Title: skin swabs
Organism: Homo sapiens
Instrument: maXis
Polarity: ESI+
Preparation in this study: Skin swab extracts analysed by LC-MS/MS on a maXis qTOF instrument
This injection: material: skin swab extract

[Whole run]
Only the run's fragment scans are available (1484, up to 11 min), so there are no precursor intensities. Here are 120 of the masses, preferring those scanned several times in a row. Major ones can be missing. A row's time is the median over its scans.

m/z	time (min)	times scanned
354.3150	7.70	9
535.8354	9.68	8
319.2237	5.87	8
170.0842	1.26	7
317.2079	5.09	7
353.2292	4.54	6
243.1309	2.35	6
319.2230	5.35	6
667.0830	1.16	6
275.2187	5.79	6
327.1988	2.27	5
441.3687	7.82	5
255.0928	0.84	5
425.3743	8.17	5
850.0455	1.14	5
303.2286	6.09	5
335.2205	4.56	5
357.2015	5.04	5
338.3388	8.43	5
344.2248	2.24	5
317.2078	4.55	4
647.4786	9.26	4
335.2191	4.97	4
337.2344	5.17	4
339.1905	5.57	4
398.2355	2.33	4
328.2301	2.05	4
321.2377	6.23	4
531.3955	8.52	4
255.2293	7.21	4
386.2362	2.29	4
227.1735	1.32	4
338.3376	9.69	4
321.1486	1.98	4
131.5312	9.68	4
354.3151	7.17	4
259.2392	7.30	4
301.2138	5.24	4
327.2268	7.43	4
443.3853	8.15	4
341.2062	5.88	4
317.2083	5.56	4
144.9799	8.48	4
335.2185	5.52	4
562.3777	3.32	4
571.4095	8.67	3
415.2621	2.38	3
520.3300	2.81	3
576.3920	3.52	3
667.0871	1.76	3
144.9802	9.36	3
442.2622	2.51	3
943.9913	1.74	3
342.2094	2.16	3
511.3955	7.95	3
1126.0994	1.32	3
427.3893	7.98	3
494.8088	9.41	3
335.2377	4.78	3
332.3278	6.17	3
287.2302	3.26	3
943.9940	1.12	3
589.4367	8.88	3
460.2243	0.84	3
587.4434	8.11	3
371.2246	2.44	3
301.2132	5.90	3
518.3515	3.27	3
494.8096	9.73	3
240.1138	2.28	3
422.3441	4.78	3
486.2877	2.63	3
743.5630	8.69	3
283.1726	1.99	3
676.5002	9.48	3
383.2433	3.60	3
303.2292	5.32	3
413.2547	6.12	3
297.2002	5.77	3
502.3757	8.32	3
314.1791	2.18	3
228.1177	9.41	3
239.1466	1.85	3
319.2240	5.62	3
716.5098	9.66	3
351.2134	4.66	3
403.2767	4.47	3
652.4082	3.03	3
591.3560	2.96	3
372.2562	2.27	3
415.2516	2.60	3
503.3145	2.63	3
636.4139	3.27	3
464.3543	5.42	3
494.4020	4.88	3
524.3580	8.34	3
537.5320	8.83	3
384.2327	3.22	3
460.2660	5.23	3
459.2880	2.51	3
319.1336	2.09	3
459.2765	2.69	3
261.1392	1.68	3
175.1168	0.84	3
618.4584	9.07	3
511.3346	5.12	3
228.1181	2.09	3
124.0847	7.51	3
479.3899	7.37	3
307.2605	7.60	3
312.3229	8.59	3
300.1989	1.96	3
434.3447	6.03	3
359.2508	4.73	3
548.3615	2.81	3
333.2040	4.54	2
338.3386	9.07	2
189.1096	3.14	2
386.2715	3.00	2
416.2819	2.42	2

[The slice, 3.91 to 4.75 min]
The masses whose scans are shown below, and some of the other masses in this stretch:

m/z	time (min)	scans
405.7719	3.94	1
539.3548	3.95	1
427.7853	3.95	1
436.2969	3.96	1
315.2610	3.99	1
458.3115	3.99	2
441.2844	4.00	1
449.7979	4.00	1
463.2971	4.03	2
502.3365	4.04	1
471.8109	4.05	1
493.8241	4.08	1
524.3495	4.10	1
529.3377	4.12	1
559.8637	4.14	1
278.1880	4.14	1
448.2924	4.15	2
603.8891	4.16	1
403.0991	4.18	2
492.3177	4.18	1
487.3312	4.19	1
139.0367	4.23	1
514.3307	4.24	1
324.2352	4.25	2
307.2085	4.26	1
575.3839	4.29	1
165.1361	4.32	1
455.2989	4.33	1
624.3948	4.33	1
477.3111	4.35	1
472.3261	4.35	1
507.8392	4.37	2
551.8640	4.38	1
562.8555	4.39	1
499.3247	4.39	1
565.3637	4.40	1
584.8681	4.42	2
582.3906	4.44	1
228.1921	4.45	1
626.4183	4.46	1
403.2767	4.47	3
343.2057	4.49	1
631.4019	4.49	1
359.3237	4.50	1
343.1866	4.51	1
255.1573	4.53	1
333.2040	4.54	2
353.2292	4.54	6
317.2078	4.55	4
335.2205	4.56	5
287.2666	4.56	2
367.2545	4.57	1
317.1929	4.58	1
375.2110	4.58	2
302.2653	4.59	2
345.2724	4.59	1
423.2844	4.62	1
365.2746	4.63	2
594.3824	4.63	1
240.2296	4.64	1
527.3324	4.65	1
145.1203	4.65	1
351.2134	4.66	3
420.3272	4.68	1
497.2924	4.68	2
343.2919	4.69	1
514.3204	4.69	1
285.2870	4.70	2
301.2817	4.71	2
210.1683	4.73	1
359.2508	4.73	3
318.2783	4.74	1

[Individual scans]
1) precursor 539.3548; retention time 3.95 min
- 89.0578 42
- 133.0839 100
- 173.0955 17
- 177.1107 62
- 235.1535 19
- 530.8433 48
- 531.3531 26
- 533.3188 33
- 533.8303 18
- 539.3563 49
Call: By mass alone: 89.0578 C4H9O2+. Often a marker: 89.0578 (polyethylene glycol unit); isomers are possible.

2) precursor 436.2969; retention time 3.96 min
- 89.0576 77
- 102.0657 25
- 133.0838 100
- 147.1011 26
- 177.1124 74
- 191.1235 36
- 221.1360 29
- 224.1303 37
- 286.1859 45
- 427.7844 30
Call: Unassigned.

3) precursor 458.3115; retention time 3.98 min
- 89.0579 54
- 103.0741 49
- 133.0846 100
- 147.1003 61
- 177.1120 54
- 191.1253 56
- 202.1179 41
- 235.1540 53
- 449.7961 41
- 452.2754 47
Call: By mass alone: 89.0579 C4H9O2+. Often a marker: 89.0579 (polyethylene glycol unit); isomers are possible.

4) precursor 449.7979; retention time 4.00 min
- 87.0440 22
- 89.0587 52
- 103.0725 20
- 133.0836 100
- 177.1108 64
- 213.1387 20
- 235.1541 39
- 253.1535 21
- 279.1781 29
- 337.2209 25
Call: By mass alone: 89.0587 C4H9O2+, 87.0440 C4H7O2+. Often a marker: 89.0587 (polyethylene glycol unit); isomers are possible.

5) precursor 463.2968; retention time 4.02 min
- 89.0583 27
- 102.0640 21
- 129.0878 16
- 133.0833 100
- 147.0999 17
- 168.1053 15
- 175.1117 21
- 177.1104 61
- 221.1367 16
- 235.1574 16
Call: By mass alone: 89.0583 C4H9O2+. Often a marker: 89.0583 (polyethylene glycol unit); isomers are possible.

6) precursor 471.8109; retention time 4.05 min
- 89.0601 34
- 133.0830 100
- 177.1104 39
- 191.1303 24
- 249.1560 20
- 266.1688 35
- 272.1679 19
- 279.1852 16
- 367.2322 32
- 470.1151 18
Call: By mass alone: 89.0601 C4H9O2+. Often a marker: 89.0601 (polyethylene glycol unit); isomers are possible.

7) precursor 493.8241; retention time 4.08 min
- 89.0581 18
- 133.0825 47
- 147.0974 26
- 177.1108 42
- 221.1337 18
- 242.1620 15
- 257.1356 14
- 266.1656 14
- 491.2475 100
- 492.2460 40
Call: By mass alone: 89.0581 C4H9O2+. Often a marker: 89.0581 (polyethylene glycol unit); isomers are possible.

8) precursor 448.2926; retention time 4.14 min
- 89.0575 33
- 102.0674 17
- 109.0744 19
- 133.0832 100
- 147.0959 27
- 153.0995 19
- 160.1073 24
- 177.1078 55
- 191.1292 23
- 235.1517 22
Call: No annotation.

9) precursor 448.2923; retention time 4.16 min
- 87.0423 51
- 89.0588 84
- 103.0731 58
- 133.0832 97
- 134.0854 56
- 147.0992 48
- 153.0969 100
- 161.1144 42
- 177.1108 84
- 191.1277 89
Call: By mass alone: 89.0588 C4H9O2+, 87.0423 C4H7O2+. Often a marker: 89.0588 (polyethylene glycol unit); isomers are possible.

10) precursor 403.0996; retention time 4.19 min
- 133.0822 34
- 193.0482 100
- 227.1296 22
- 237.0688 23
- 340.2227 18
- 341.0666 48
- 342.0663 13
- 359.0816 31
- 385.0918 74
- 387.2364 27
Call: [M+H]+ of C20H18O9; best candidate, uncertain: O=C(O)c1ccc(C(=O)OCCOC(=O)c2ccc(C(=O)OCCO)cc2)cc1. (p = 0.52). Likely class: Benzene and substituted derivatives. This scan alone may not settle the call.
Possible structures for C20H18O9 [M+H]+ (probability):
O=C(O)c1ccc(C(=O)OCCOC(=O)c2ccc(C(=O)OCCO)cc2)cc1: 52%
O=C(O)c1ccc(C(=O)OCCOCCOC(=O)c2ccc(C(=O)O)cc2)cc1: 3%
other: 45%
Peak assignments:
m/z 385.0918 C20H17O8+ (loss of H2O)
m/z 341.0666 C18H13O7+ (loss of C2H6O2)
m/z 193.0482 C10H9O4+

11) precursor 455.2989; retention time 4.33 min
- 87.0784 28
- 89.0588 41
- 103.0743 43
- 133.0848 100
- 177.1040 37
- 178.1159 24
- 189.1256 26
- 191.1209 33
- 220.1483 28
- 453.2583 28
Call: By mass alone: 89.0588 C4H9O2+. Often a marker: 89.0588 (polyethylene glycol unit); isomers are possible.

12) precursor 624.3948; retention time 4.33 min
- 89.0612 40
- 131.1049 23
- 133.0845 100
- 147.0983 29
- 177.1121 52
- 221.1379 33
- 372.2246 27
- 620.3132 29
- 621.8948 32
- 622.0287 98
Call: Best ion formula, uncertain: C30H58NO12+. (p = 0.54).
Peak assignments:
m/z 372.2246 C15H34NO9+
m/z 221.1379 C10H21O5+
m/z 177.1121 C8H17O4+
m/z 133.0845 C6H13O3+
m/z 131.1049 C7H15O2+
m/z 89.0612 C4H9O2+

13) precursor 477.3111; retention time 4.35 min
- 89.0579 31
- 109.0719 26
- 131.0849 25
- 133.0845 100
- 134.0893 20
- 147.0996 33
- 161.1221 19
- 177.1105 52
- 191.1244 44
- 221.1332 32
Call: By mass alone: 89.0579 C4H9O2+. Often a marker: 89.0579 (polyethylene glycol unit); isomers are possible.

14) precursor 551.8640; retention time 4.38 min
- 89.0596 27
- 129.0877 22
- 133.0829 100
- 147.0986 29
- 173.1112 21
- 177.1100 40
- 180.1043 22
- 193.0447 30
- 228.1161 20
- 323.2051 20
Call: By mass alone: 89.0596 C4H9O2+. Often a marker: 89.0596 (polyethylene glycol unit); isomers are possible.

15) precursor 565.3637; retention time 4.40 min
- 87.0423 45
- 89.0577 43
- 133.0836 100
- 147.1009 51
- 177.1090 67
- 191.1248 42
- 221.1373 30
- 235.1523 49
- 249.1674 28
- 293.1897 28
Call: By mass alone: 89.0577 C4H9O2+, 87.0423 C4H7O2+. Often a marker: 89.0577 (polyethylene glycol unit); isomers are possible.

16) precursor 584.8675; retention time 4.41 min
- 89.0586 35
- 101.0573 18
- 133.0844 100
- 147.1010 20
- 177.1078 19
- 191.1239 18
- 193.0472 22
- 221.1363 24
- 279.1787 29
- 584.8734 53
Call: By mass alone: 89.0586 C4H9O2+. Often a marker: 89.0586 (polyethylene glycol unit); isomers are possible.

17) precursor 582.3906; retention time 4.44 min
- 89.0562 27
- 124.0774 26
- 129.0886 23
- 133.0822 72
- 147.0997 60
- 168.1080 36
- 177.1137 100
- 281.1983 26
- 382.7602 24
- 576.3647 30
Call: By mass alone: 124.0774 C7H10NO+.

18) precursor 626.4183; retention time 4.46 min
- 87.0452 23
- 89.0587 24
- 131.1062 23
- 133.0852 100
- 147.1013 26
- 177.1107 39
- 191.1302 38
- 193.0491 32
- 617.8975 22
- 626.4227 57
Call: By mass alone: 89.0587 C4H9O2+, 87.0452 C4H7O2+. Often a marker: 89.0587 (polyethylene glycol unit); isomers are possible.

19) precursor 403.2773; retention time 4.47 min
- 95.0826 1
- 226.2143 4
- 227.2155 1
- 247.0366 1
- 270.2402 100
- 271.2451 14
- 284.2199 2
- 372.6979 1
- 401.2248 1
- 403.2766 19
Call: Best ion formula, uncertain: C20H39N2O6+. (p = 0.52).
Possible structures for C20H38N2O6 [M+H]+ (probability):
CCCCCCCCCCCC(=O)N(CCO)CCN(CC(=O)O)CC(=O)O: 43%
other: 57%
Peak assignments:
m/z 403.2766 C20H39N2O6+ precursor
m/z 270.2402 C16H32NO2+

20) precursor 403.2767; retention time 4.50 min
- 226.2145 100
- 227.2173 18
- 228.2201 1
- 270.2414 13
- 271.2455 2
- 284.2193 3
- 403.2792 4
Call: Ion C20H39N2O6+, likely [M+H]+ of C20H38N2O6; structure open. This scan alone may not settle the call. (p = 0.72).
Possible structures for C20H38N2O6 [M+H]+ (probability):
CCCCCCCCCCCC(=O)N(CCO)CCN(CC(=O)O)CC(=O)O: 21%
CCCCCCCCCCCC(=O)NCCN(CCOCC(=O)O)CC(=O)O: 5%
other: 74%
Peak assignments:
m/z 403.2792 C20H39N2O6+ precursor
m/z 270.2414 C16H32NO2+
m/z 226.2145 C14H28NO+

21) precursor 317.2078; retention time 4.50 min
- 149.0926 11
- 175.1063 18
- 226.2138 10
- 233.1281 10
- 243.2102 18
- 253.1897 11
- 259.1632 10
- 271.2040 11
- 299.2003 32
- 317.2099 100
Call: The ion is C20H29O3+. This scan alone may not settle the call.

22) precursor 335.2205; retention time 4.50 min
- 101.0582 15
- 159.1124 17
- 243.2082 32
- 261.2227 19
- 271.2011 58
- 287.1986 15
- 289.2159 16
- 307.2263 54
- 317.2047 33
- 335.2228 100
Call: Ion C20H31O4+, likely [M+H]+ of C20H30O4; structure open.

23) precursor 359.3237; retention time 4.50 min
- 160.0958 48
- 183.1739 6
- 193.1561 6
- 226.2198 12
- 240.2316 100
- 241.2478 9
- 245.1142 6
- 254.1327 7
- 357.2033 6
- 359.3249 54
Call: Tentatively CCCCCCCCCCCC(=O)NCCC[N+](C)(C)CC(O)CO or a related isomer (C20H43N2O3, [M]+). (p = 0.64). Likely class: Fatty Acyls. This scan alone may not settle the call.
Peak assignments:
m/z 359.3249 C20H43N2O3+ precursor
m/z 240.2316 C15H30NO+
m/z 193.1561 C8H21N2O3+
m/z 183.1739 C12H23O+
m/z 160.0958 C7H14NO3+

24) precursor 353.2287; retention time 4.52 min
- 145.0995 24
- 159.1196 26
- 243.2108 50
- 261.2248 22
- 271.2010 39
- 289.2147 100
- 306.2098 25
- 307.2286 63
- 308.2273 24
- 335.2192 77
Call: Best ion formula, uncertain: C20H33O5+.

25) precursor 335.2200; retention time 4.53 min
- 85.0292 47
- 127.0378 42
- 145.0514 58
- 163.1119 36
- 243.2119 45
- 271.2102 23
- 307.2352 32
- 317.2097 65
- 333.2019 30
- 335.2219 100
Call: Mass differences fit H2O to 317.2097. By mass alone: 85.0292 C4H5O2+.

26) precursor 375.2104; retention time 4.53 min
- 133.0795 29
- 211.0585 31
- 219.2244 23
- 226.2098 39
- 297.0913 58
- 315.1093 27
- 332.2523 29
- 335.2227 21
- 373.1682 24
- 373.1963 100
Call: The ion is C20H32NaO5+. Another ion of the same compound would help confirm this.

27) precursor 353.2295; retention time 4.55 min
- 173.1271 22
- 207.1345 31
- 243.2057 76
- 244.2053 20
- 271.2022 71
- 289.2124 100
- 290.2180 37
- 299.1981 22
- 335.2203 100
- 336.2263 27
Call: Best ion formula, uncertain: C20H33O5+.

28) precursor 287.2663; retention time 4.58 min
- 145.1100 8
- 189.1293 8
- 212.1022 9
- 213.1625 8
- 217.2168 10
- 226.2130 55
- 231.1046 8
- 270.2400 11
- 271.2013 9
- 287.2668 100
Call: Best ion formula, uncertain: C16H35N2O2+. This scan alone may not settle the call.

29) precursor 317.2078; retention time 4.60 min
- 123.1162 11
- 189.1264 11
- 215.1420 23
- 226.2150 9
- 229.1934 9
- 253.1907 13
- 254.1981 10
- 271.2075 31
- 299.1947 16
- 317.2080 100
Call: Best ion formula, uncertain: C20H29O3+.

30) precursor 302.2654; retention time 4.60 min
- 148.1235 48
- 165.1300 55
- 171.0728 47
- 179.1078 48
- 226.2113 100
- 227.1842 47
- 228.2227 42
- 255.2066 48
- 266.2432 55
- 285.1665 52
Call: Best ion formula, uncertain: C17H36NO3+. This scan alone may not settle the call. Much of the strong signal is not assigned to this ion.

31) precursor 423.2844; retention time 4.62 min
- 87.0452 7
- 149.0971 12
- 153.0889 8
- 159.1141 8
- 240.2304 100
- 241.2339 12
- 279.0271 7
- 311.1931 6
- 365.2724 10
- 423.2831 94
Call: [M+H]+ of C20H42N2O5S; probably CCCCCCCCCCCC(=O)NCCC[N+](C)(C)CC(O)CS(=O)(=O)[O-] or a near isomer. (p = 0.74). Likely class: Fatty Acyls. This scan alone may not settle the call.
Peak assignments:
m/z 423.2831 C20H43N2O5S+ precursor
m/z 365.2724 C19H41O4S+ (loss of CH2N2O)
m/z 240.2304 C15H30NO+
m/z 159.1141 C7H15N2O2+
m/z 153.0889 C9H13O2+
m/z 149.0971 C10H13O+
m/z 87.0452 C4H7O2+

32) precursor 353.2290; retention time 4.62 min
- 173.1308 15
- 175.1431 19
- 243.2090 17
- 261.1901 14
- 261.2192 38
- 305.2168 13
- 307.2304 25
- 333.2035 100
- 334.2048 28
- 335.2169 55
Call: The ion is C20H33O5+. This scan alone may not settle the call.

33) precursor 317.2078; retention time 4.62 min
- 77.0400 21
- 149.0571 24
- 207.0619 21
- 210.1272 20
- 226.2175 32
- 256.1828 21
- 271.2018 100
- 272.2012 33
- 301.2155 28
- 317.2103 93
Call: The ion is C20H29O3+. This scan alone may not settle the call.

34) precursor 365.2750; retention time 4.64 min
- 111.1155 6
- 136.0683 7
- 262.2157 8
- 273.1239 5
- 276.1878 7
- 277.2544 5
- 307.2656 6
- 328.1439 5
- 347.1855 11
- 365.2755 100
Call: Best ion formula, uncertain: C19H38N2NaO3+. This scan alone may not settle the call.

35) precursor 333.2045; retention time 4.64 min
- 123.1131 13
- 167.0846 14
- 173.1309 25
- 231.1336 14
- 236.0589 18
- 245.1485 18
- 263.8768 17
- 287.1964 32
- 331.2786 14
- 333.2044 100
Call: Best ion formula, uncertain: C20H29O4+.

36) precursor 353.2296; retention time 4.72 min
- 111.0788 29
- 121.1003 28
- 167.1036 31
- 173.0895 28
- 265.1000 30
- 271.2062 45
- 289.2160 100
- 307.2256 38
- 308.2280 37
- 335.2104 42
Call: Best ion formula, uncertain: C20H33O5+. This scan alone may not settle the call. Much of the strong signal is not assigned to this ion.

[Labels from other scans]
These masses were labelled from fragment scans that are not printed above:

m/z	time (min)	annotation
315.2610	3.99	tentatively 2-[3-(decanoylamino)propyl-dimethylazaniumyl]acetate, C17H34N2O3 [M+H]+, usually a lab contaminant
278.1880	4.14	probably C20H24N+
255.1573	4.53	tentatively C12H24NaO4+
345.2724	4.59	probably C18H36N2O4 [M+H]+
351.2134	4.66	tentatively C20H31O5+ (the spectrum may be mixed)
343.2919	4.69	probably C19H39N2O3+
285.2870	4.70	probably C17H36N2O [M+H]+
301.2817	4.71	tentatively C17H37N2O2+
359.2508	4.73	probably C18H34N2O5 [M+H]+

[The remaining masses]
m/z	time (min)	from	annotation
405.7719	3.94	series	likely a PEG-type polymer or detergent, one of a series with steps of C2H4O
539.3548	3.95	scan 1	unlabelled
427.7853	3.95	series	likely a PEG-type polymer or detergent, one of a series with steps of C2H4O
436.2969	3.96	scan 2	unlabelled
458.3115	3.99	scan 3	unlabelled
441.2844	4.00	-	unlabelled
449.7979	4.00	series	likely a PEG-type polymer or detergent, one of a series with steps of C2H4O
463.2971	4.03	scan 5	unlabelled
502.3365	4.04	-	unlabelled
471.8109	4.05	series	likely a PEG-type polymer or detergent, one of a series with steps of C2H4O
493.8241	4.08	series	likely a PEG-type polymer or detergent, one of a series with steps of C2H4O
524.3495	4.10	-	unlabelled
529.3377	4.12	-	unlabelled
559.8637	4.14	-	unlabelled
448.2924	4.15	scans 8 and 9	unlabelled
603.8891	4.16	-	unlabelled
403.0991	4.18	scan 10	tentatively O=C(O)c1ccc(C(=O)OCCOC(=O)c2ccc(C(=O)OCCO)cc2)cc1, C20H18O9 [M+H]+, usually a lab contaminant
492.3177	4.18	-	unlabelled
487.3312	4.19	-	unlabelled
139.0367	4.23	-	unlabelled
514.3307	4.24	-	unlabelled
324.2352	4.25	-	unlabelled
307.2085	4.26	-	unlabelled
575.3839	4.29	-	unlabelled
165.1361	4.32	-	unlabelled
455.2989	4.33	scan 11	unlabelled
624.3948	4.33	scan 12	tentatively C30H58NO12+
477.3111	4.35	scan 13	unlabelled
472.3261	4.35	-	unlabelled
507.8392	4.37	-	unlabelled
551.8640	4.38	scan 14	unlabelled
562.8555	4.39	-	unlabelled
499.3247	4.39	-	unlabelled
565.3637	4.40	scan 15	unlabelled
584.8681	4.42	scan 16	unlabelled
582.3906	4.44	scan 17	unlabelled
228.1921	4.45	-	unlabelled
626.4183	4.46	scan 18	unlabelled
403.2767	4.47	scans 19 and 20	probably C20H38N2O6 [M+H]+
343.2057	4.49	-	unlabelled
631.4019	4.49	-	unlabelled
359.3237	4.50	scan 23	tentatively CCCCCCCCCCCC(=O)NCCC[N+](C)(C)CC(O)CO or an isomer, C20H43N2O3 [M]+, usually a lab contaminant
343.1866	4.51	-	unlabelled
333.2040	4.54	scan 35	tentatively C20H29O4+
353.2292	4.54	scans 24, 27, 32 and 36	tentatively C20H33O5+
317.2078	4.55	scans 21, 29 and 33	probably C20H29O3+
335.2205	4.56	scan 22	probably C20H30O4 [M+H]+
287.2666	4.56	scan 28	tentatively C16H35N2O2+
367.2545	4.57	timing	probably [M+Na]+ of the molecule that gives 345.2724 (C18H36N2O4)
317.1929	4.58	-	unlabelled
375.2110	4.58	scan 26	probably C20H32NaO5+
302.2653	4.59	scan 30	tentatively C17H36NO3+ (the spectrum may be mixed)
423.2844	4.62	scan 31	likely CCCCCCCCCCCC(=O)NCCC[N+](C)(C)CC(O)CS(=O)(=O)[O-] or an isomer, C20H42N2O5S [M+H]+, usually a lab contaminant
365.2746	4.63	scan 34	tentatively C19H38N2NaO3+
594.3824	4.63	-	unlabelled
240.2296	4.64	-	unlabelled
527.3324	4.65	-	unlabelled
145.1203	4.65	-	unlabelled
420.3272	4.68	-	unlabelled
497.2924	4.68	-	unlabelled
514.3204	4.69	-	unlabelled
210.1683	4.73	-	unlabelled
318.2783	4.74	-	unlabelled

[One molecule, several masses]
- At 4.59 min, 2 masses probably come from one molecule, C18H36N2O4: 345.2724 [M+H]+ and 367.2545 [M+Na]+.